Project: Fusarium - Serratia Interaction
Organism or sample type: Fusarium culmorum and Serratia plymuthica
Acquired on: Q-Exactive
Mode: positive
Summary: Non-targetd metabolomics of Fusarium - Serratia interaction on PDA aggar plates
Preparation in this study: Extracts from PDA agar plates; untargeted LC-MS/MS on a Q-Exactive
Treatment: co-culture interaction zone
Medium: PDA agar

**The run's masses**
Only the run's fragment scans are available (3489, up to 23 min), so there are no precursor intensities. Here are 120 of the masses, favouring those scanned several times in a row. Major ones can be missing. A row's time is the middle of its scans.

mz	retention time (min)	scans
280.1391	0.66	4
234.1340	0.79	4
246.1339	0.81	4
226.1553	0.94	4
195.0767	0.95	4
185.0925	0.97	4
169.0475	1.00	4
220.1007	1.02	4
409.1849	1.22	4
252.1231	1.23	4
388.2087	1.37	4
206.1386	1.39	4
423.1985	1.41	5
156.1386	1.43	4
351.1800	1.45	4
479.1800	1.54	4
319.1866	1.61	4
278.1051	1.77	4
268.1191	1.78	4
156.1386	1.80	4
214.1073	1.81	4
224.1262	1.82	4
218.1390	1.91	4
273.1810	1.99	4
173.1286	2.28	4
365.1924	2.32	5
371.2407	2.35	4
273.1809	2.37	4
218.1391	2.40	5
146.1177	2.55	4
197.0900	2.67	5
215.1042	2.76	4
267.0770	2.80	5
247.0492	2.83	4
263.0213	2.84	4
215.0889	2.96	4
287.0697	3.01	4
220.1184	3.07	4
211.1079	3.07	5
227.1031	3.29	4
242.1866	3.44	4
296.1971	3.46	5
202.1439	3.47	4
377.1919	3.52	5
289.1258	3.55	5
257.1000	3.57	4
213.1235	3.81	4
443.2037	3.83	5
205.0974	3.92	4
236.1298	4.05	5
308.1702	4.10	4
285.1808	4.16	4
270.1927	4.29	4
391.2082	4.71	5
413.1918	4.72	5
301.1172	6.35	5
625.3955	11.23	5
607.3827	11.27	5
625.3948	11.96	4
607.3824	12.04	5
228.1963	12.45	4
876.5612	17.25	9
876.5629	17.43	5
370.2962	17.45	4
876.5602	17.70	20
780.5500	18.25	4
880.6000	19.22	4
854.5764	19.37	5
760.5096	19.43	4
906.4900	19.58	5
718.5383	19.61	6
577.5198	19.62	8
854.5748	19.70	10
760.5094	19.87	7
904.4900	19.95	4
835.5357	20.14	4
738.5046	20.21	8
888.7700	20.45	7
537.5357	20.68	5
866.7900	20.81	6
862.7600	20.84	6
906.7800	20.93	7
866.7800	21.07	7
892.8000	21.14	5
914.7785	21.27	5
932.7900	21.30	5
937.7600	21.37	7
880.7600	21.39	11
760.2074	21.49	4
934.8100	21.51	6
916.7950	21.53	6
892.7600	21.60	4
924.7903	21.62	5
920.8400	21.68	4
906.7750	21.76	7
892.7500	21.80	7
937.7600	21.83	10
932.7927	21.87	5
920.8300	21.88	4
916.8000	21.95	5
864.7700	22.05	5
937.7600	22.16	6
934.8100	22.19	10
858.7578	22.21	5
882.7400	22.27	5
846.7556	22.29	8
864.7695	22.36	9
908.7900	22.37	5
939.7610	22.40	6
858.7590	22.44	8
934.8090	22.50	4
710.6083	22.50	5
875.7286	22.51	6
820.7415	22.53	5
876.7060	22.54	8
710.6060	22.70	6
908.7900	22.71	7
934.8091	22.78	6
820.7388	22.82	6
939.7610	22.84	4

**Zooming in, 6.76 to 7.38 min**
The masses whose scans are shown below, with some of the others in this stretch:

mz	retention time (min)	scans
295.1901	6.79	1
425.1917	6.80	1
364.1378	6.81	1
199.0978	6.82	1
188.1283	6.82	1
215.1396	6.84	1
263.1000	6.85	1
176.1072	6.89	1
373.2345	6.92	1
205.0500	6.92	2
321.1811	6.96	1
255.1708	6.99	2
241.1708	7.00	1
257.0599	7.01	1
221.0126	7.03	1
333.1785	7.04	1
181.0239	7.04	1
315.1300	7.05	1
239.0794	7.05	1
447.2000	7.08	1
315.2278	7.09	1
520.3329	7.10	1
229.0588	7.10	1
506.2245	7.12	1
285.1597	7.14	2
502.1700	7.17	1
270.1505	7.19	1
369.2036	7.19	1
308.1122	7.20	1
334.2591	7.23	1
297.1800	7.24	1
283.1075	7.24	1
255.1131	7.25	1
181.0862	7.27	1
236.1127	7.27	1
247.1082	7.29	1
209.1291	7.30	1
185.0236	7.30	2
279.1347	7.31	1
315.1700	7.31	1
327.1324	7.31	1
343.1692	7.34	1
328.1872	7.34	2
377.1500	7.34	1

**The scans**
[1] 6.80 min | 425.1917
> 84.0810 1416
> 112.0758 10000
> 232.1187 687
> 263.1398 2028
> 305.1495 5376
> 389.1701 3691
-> Likely formula C20H28N2O8 ([M+H]+, ion C20H29N2O8+).
Fragment ions: m/z 84.0810 C5H10N+; m/z 112.0758 C6H10NO+; m/z 232.1187 C10H18NO5+; m/z 263.1398 C14H19N2O3+; m/z 305.1495 C16H21N2O4+; m/z 389.1701 C20H25N2O6+ (2 H2O lost)

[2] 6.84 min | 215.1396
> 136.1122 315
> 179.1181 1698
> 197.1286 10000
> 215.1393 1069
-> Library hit: Dethiobiotin; C10H18N2O3; [M+H]+; CC1NC(=O)NC1CCCCCC(=O)O.
Fragment ions: m/z 136.1122 C9H14N+ (CH5NO3 lost); m/z 179.1181 C10H15N2O+ (2 H2O lost); m/z 197.1286 C10H17N2O2+ (H2O lost); m/z 215.1393 C10H19N2O3+ precursor

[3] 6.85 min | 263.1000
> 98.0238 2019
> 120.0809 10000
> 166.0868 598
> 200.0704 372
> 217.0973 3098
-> Fragments with one fitting formula: 120.0809 C8H10N+, 98.0238 C4H4NO2+. Commonly read as 120.0809 (phenylalanine immonium), though other structures fit. Formula: undetermined. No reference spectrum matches.

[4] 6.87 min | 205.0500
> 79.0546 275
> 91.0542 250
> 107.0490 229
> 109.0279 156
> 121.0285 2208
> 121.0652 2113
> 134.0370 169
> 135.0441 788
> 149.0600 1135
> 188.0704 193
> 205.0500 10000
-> Likely formula C11H8O4 ([M+H]+, ion C11H9O4+).
Structure candidates for C11H8O4 [M+H]+, most likely first: 0.05 3-hydroxy-2-(4-hydroxyphenyl)pyran-4-one, O=c1ccoc(-c2ccc(O)cc2)c1O; 0.05 6-[(E)-2-(furan-2-yl)ethenyl]-4-hydroxypyran-2-one, O=c1cc(O)cc(C=Cc2ccco2)o1; 0.90 other
Fragment ions: m/z 91.0542 C7H7+; m/z 107.0490 C7H7O+ (C4H2O3 lost); m/z 109.0279 C6H5O2+ (C5H4O2 lost); m/z 121.0285 C7H5O2+ (C4H4O2 lost); m/z 121.0652 C8H9O+ (C3O3 lost); m/z 135.0441 C8H7O2+ (C3H2O2 lost); m/z 149.0600 C9H9O2+ (C2O2 lost); m/z 205.0500 C11H9O4+ precursor

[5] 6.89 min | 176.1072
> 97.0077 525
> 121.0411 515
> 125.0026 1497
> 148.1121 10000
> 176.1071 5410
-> Composition C11H14NO+; not identified further.
Fragment ions: m/z 148.1121 C10H14N+ (CO lost); m/z 176.1071 C11H14NO+ precursor

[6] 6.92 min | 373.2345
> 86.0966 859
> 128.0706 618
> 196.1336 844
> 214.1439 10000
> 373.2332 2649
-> Best ion formula, uncertain: C18H33N2O6+.
Fragment ions: m/z 86.0966 C5H12N+; m/z 128.0706 C6H10NO2+; m/z 196.1336 C11H18NO2+; m/z 214.1439 C11H20NO3+; m/z 373.2332 C18H33N2O6+ precursor

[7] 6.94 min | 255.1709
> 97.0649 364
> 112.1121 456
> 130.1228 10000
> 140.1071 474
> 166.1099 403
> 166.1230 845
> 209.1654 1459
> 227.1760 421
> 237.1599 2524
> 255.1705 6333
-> Likely formula C13H22N2O3 ([M+H]+, ion C13H23N2O3+).
Fragment ions: m/z 112.1121 C7H14N+; m/z 130.1228 C7H16NO+; m/z 140.1071 C8H14NO+; m/z 166.1230 C10H16NO+ (C3H7NO2 lost); m/z 209.1654 C12H21N2O+ (CH2O2 lost); m/z 227.1760 C12H23N2O2+ (CO lost); m/z 237.1599 C13H21N2O2+ (H2O lost); m/z 255.1705 C13H23N2O3+ precursor

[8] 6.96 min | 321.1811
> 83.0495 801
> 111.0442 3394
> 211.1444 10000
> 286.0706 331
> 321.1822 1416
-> Likely formula C17H24N2O4 ([M+H]+, ion C17H25N2O4+).
Structure candidates for C17H24N2O4 [M+H]+, most likely first: 0.22 CC(C)(C)c1cc(CC2(NCc3ccc(CO)o3)COC2)no1; 0.12 CC(C)Cc1cc(CC2(NCc3ccc(CO)o3)COC2)no1; 0.08 CC1(C)C(Cc2cc(CO)on2)CC1NCc1ccc(CO)o1; 0.58 other
Fragment ions: m/z 83.0495 C5H7O+; m/z 111.0442 C6H7O2+; m/z 211.1444 C11H19N2O2+; m/z 321.1822 C17H25N2O4+ precursor

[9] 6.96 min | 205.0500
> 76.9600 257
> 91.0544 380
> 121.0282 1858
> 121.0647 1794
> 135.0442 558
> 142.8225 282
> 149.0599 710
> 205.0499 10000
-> Likely formula C11H8O4 ([M+H]+, ion C11H9O4+).
Fragment ions: m/z 91.0544 C7H7+; m/z 121.0282 C7H5O2+ (C4H4O2 lost); m/z 121.0647 C8H9O+ (C3O3 lost); m/z 135.0442 C8H7O2+ (C3H2O2 lost); m/z 149.0599 C9H9O2+ (C2O2 lost); m/z 205.0499 C11H9O4+ precursor

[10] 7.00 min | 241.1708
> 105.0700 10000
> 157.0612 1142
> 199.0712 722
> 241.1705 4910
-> Likely formula C16H20N2 ([M+H]+, ion C16H21N2+).
Structure candidates for C16H20N2 [M+H]+, most likely first: 0.26 4-[2-[(4-methylphenyl)methylamino]ethyl]aniline, Cc1ccc(CNCCc2ccc(N)cc2)cc1; 0.74 other
Fragment ions: m/z 105.0700 C8H9+; m/z 241.1705 C16H21N2+ precursor

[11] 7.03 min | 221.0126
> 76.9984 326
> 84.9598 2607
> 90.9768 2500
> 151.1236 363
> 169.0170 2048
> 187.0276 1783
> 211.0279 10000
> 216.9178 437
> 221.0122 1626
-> Reads as calcium adduct ion (CaC9H9O4+).

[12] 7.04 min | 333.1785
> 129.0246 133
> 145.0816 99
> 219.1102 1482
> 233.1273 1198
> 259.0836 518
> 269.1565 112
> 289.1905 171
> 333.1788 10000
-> Composition C16H26N2NaO4+; not identified further.
Fragment ions: m/z 219.1102 C10H16N2NaO2+; m/z 289.1905 C15H26N2NaO2+ (CO2 lost); m/z 333.1788 C16H26N2NaO4+ precursor

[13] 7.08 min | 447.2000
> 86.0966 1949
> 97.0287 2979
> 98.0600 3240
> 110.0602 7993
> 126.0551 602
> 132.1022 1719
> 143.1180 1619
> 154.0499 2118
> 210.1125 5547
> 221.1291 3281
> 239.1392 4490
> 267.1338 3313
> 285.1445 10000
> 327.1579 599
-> Fragments with one fitting formula: 86.0966 C5H12N+. Commonly read as 86.0966 (leucine or isoleucine immonium), though other structures fit. Formula: undetermined. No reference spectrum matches.

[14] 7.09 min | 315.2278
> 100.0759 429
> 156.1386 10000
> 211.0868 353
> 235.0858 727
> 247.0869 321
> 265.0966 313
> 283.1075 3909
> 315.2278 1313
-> Likely formula C16H30N2O4 ([M+H]+, ion C16H31N2O4+). Likely class: Carboxylic acids and derivatives.
Fragment ions: m/z 100.0759 C5H10NO+; m/z 156.1386 C9H18NO+; m/z 315.2278 C16H31N2O4+ precursor

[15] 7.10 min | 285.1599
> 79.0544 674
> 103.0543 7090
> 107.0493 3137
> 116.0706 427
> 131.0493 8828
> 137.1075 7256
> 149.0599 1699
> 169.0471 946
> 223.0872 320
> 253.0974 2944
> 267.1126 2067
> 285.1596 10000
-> Composition C17H21N2O2+; not identified further.
Fragment ions: m/z 79.0544 C6H7+; m/z 103.0543 C8H7+; m/z 107.0493 C7H7O+; m/z 116.0706 C5H10NO2+; m/z 131.0493 C9H7O+; m/z 137.1075 C8H13N2+; m/z 149.0599 C9H9O2+; m/z 285.1596 C17H21N2O2+ precursor

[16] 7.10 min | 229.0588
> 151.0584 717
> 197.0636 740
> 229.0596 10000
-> Best ion formula, uncertain: C10H10N2NaO3+. A better scan would help confirm this.

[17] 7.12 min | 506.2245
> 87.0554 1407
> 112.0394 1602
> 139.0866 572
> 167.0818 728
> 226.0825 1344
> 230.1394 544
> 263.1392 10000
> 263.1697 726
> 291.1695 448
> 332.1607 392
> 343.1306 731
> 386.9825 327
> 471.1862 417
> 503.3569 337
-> Likely formula C23H31N5O8 ([M+H]+, ion C23H32N5O8+).
Structure candidates for C23H31N5O8 [M+H]+, most likely first: 0.16 CC(=O)NC(CO)C(=O)NC(CC(N)=O)C(=O)N1CCCC1C(=O)NC(Cc1ccccc1)C(=O)O (in silico); 0.84 other
Fragment ions: m/z 87.0554 C3H7N2O+; m/z 112.0394 C5H6NO2+; m/z 139.0866 C7H11N2O+; m/z 167.0818 C8H11N2O2+; m/z 226.0825 C9H12N3O4+; m/z 263.1392 C14H19N2O3+; m/z 263.1697 C10H23N4O4+; m/z 291.1695 C16H23N2O3+; m/z 343.1306 C18H19N2O5+; m/z 471.1862 C23H27N4O7+ (H2O + NH3 lost)

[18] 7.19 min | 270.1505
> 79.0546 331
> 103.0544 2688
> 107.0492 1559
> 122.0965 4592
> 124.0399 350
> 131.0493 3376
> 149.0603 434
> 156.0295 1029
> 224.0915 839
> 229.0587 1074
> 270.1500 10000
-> Likely formula C17H19NO2 ([M+H]+, ion C17H20NO2+).
Fragment ions: m/z 79.0546 C6H7+; m/z 103.0544 C8H7+; m/z 107.0492 C7H7O+; m/z 122.0965 C8H12N+; m/z 124.0399 C6H6NO2+; m/z 131.0493 C9H7O+; m/z 149.0603 C9H9O2+; m/z 270.1500 C17H20NO2+ precursor

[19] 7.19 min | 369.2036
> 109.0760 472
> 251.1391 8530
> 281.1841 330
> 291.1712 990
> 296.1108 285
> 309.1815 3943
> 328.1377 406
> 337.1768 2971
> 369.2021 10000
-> Mass differences fit CH4O to 337.1768, C2H4O2 to 309.1815. Fragments with one fitting formula: 109.0760 C6H9N2+. Tentative formulas, best first: C18H29N2O6+, score 0.11. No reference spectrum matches.

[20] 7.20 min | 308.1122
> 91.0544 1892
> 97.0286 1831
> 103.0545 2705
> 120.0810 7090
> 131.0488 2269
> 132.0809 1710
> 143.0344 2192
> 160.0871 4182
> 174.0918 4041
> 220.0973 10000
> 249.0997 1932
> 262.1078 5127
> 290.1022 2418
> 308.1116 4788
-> Likely formula C15H17NO6 ([M+H]+, ion C15H18NO6+).
Fragment ions: m/z 91.0544 C7H7+; m/z 97.0286 C5H5O2+; m/z 103.0545 C8H7+; m/z 120.0810 C8H10N+; m/z 131.0488 C9H7O+; m/z 132.0809 C9H10N+; m/z 143.0344 C6H7O4+; m/z 174.0918 C11H12NO+; m/z 220.0973 C12H14NO3+ (C3H4O3 lost); m/z 249.0997 C13H15NO4+•; m/z 262.1078 C14H16NO4+ (CH2O2 lost); m/z 290.1022 C15H16NO5+ (H2O lost); m/z 308.1116 C15H18NO6+ precursor

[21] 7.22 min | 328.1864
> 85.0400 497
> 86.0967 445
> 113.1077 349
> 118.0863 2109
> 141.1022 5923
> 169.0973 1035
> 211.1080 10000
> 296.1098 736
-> Likely formula C15H25N3O5 ([M+H]+, ion C15H26N3O5+).
Structure candidates for C15H25N3O5 [M+H]+, most likely first: 0.13 CC(C)CC1NC(=O)C(CC(=O)NC(C(=O)O)C(C)C)NC1=O (in silico); 0.04 CC(C)C(NC(=O)CCC1NC(=O)C(C(C)C)NC1=O)C(=O)O (in silico); 0.83 other
Fragment ions: m/z 85.0400 C3H5N2O+; m/z 86.0967 C5H12N+; m/z 118.0863 C5H12NO2+; m/z 141.1022 C7H13N2O+; m/z 169.0973 C8H13N2O2+; m/z 211.1080 C10H15N2O3+

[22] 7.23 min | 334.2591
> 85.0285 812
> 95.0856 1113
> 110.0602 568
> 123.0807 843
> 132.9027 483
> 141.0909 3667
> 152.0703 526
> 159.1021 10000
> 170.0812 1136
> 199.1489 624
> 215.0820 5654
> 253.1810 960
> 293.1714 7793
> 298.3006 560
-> Composition C17H36NO5+; not identified further.
Fragment ions: m/z 85.0285 C4H5O2+; m/z 95.0856 C7H11+; m/z 123.0807 C8H11O+; m/z 141.0909 C8H13O2+; m/z 152.0703 C8H10NO2+; m/z 159.1021 C8H15O3+; m/z 170.0812 C8H12NO3+; m/z 253.1810 C15H25O3+

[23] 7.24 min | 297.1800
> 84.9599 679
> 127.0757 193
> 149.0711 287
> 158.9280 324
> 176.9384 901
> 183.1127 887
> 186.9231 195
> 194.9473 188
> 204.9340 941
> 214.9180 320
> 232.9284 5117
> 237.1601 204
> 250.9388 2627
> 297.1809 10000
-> Likely inorganic or metal-containing ion.

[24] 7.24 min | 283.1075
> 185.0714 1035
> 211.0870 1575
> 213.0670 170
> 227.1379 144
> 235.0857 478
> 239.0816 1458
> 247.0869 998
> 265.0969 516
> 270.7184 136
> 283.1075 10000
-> Likely formula C16H14N2O3 ([M+H]+, ion C16H15N2O3+).
Fragment ions: m/z 185.0714 C11H9N2O+ (C5H6O2 lost); m/z 211.0870 C13H11N2O+ (C3H4O2 lost); m/z 213.0670 C12H9N2O2+ (C4H6O lost); m/z 235.0857 C15H11N2O+ (CH4O2 lost); m/z 239.0816 C14H11N2O2+ (C2H4O lost); m/z 247.0869 C16H11N2O+ (2 H2O lost); m/z 265.0969 C16H13N2O2+ (H2O lost); m/z 283.1075 C16H15N2O3+ precursor

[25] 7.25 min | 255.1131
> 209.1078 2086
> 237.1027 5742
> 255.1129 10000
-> Likely formula C15H14N2O2 ([M+H]+, ion C15H15N2O2+).
Structure candidates for C15H14N2O2 [M+H]+, most likely first: 0.12 1,2,3-trimethylpyrido[1,2-a]benzimidazole-4-carboxylic acid, Cc1c(C)c(C)n2c(nc3ccccc32)c1C(=O)O; 0.88 other
Fragment ions: m/z 209.1078 C14H13N2+ (CH2O2 lost); m/z 237.1027 C15H13N2O+ (H2O lost); m/z 255.1129 C15H15N2O2+ precursor

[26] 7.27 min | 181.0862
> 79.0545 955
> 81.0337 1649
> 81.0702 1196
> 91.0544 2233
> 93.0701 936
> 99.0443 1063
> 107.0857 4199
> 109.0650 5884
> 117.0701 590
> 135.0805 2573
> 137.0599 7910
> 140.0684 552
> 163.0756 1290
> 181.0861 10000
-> Composition C10H13O3+; not identified further.
Fragment ions: m/z 79.0545 C6H7+; m/z 81.0337 C5H5O+; m/z 81.0702 C6H9+; m/z 91.0544 C7H7+ (C3H6O3 lost); m/z 93.0701 C7H9+ (C3H4O3 lost); m/z 99.0443 C5H7O2+ (C5H6O lost); m/z 107.0857 C8H11+ (C2H2O3 lost); m/z 109.0650 C7H9O+ (C3H4O2 lost); m/z 117.0701 C9H9+ (CH2O2 + H2O lost); m/z 135.0805 C9H11O+ (CH2O2 lost); m/z 137.0599 C8H9O2+ (C2H4O lost); m/z 163.0756 C10H11O2+ (H2O lost); m/z 181.0861 C10H13O3+ precursor

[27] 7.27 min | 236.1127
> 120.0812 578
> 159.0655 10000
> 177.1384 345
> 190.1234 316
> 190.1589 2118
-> [M+NH4]+ of C9H14O6; best candidate, uncertain: triacetin, CC(=O)OCC(COC(C)=O)OC(C)=O.
Structure candidates for C9H14O6 [M+NH4]+, most likely first: 0.53 triacetin, CC(=O)OCC(COC(C)=O)OC(C)=O; 0.47 other
Fragment ions: m/z 159.0655 C7H11O4+ (C2H7NO2 lost)

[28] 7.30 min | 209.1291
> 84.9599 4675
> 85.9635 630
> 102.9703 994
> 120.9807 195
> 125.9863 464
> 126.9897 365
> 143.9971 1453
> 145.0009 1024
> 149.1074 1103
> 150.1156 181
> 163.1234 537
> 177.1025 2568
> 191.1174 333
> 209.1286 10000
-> Best ion formula, uncertain: C11H17N2O2+.

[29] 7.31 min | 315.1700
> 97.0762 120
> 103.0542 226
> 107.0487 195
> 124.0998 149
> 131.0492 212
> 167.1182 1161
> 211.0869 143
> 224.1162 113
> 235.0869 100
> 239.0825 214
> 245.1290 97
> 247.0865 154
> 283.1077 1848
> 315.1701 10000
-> Fragments with one fitting formula: 103.0542 C8H7+, 97.0762 C5H9N2+. Formula: undetermined. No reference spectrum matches.

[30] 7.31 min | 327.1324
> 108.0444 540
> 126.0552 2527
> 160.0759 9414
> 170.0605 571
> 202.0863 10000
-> Best ion formula, uncertain: C18H19N2O4+.
Fragment ions: m/z 108.0444 C6H6NO+; m/z 126.0552 C6H8NO2+; m/z 160.0759 C10H10NO+; m/z 170.0605 C11H8NO+; m/z 202.0863 C12H12NO2+

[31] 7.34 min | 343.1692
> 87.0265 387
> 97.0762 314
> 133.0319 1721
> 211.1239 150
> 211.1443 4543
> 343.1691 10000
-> Fragments with one fitting formula: 97.0762 C5H9N2+. Tentative formulas, best first: C16H27N2O4S+, score 0.28. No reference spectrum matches.

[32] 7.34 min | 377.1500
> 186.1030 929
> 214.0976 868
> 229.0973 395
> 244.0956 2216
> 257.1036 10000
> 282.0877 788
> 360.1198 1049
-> Tentative formulas, best first: C20H20F3N2O2+, score 0.23. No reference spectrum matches.

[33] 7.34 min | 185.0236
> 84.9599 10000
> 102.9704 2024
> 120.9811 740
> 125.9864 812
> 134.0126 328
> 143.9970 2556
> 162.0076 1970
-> Reads as calcium adduct ion (CaC5H9N2O3+).

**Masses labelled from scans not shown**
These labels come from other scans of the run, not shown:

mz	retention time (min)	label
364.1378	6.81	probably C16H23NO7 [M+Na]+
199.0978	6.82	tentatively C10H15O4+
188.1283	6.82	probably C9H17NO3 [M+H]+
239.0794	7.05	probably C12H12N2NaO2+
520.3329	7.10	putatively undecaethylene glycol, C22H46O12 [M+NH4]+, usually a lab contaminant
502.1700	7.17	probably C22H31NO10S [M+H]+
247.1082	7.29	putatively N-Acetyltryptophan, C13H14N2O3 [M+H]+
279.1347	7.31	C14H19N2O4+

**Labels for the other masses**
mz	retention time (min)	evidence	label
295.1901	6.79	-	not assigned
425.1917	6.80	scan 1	probably C20H28N2O8 [M+H]+
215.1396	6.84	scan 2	putatively Dethiobiotin, C10H18N2O3 [M+H]+
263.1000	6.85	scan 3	not assigned
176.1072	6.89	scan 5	C11H14NO+
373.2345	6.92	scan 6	tentatively C18H33N2O6+
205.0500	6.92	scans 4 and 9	probably C11H8O4 [M+H]+
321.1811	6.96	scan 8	probably C17H24N2O4 [M+H]+
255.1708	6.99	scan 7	probably C13H22N2O3 [M+H]+
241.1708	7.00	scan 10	probably C16H20N2 [M+H]+
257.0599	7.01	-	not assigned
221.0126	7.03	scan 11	probably a calcium adduct ion
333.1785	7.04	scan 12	C16H26N2NaO4+
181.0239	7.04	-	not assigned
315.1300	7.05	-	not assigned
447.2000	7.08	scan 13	not assigned
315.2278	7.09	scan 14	probably C16H30N2O4 [M+H]+
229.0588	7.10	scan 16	tentatively C10H10N2NaO3+
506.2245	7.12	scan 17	probably C23H31N5O8 [M+H]+
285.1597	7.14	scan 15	C17H21N2O2+
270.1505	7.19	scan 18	probably C17H19NO2 [M+H]+
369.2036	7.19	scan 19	not assigned
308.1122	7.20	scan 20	probably C15H17NO6 [M+H]+
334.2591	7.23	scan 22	C17H36NO5+
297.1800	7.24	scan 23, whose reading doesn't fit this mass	not assigned
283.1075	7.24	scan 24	probably C16H14N2O3 [M+H]+
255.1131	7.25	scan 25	probably C15H14N2O2 [M+H]+
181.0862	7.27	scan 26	C10H13O3+
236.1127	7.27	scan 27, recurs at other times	tentatively triacetin, C9H14O6 [M+NH4]+ (perhaps background, or a peak's tail)
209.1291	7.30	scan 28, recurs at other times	tentatively C11H17N2O2+ (perhaps background, or a peak's tail)
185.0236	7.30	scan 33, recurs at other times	probably a calcium adduct ion (perhaps background, or a peak's tail)
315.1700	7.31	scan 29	not assigned
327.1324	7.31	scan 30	tentatively C18H19N2O4+
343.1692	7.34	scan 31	not assigned
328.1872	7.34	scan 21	probably C15H25N3O5 [M+H]+
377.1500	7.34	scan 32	not assigned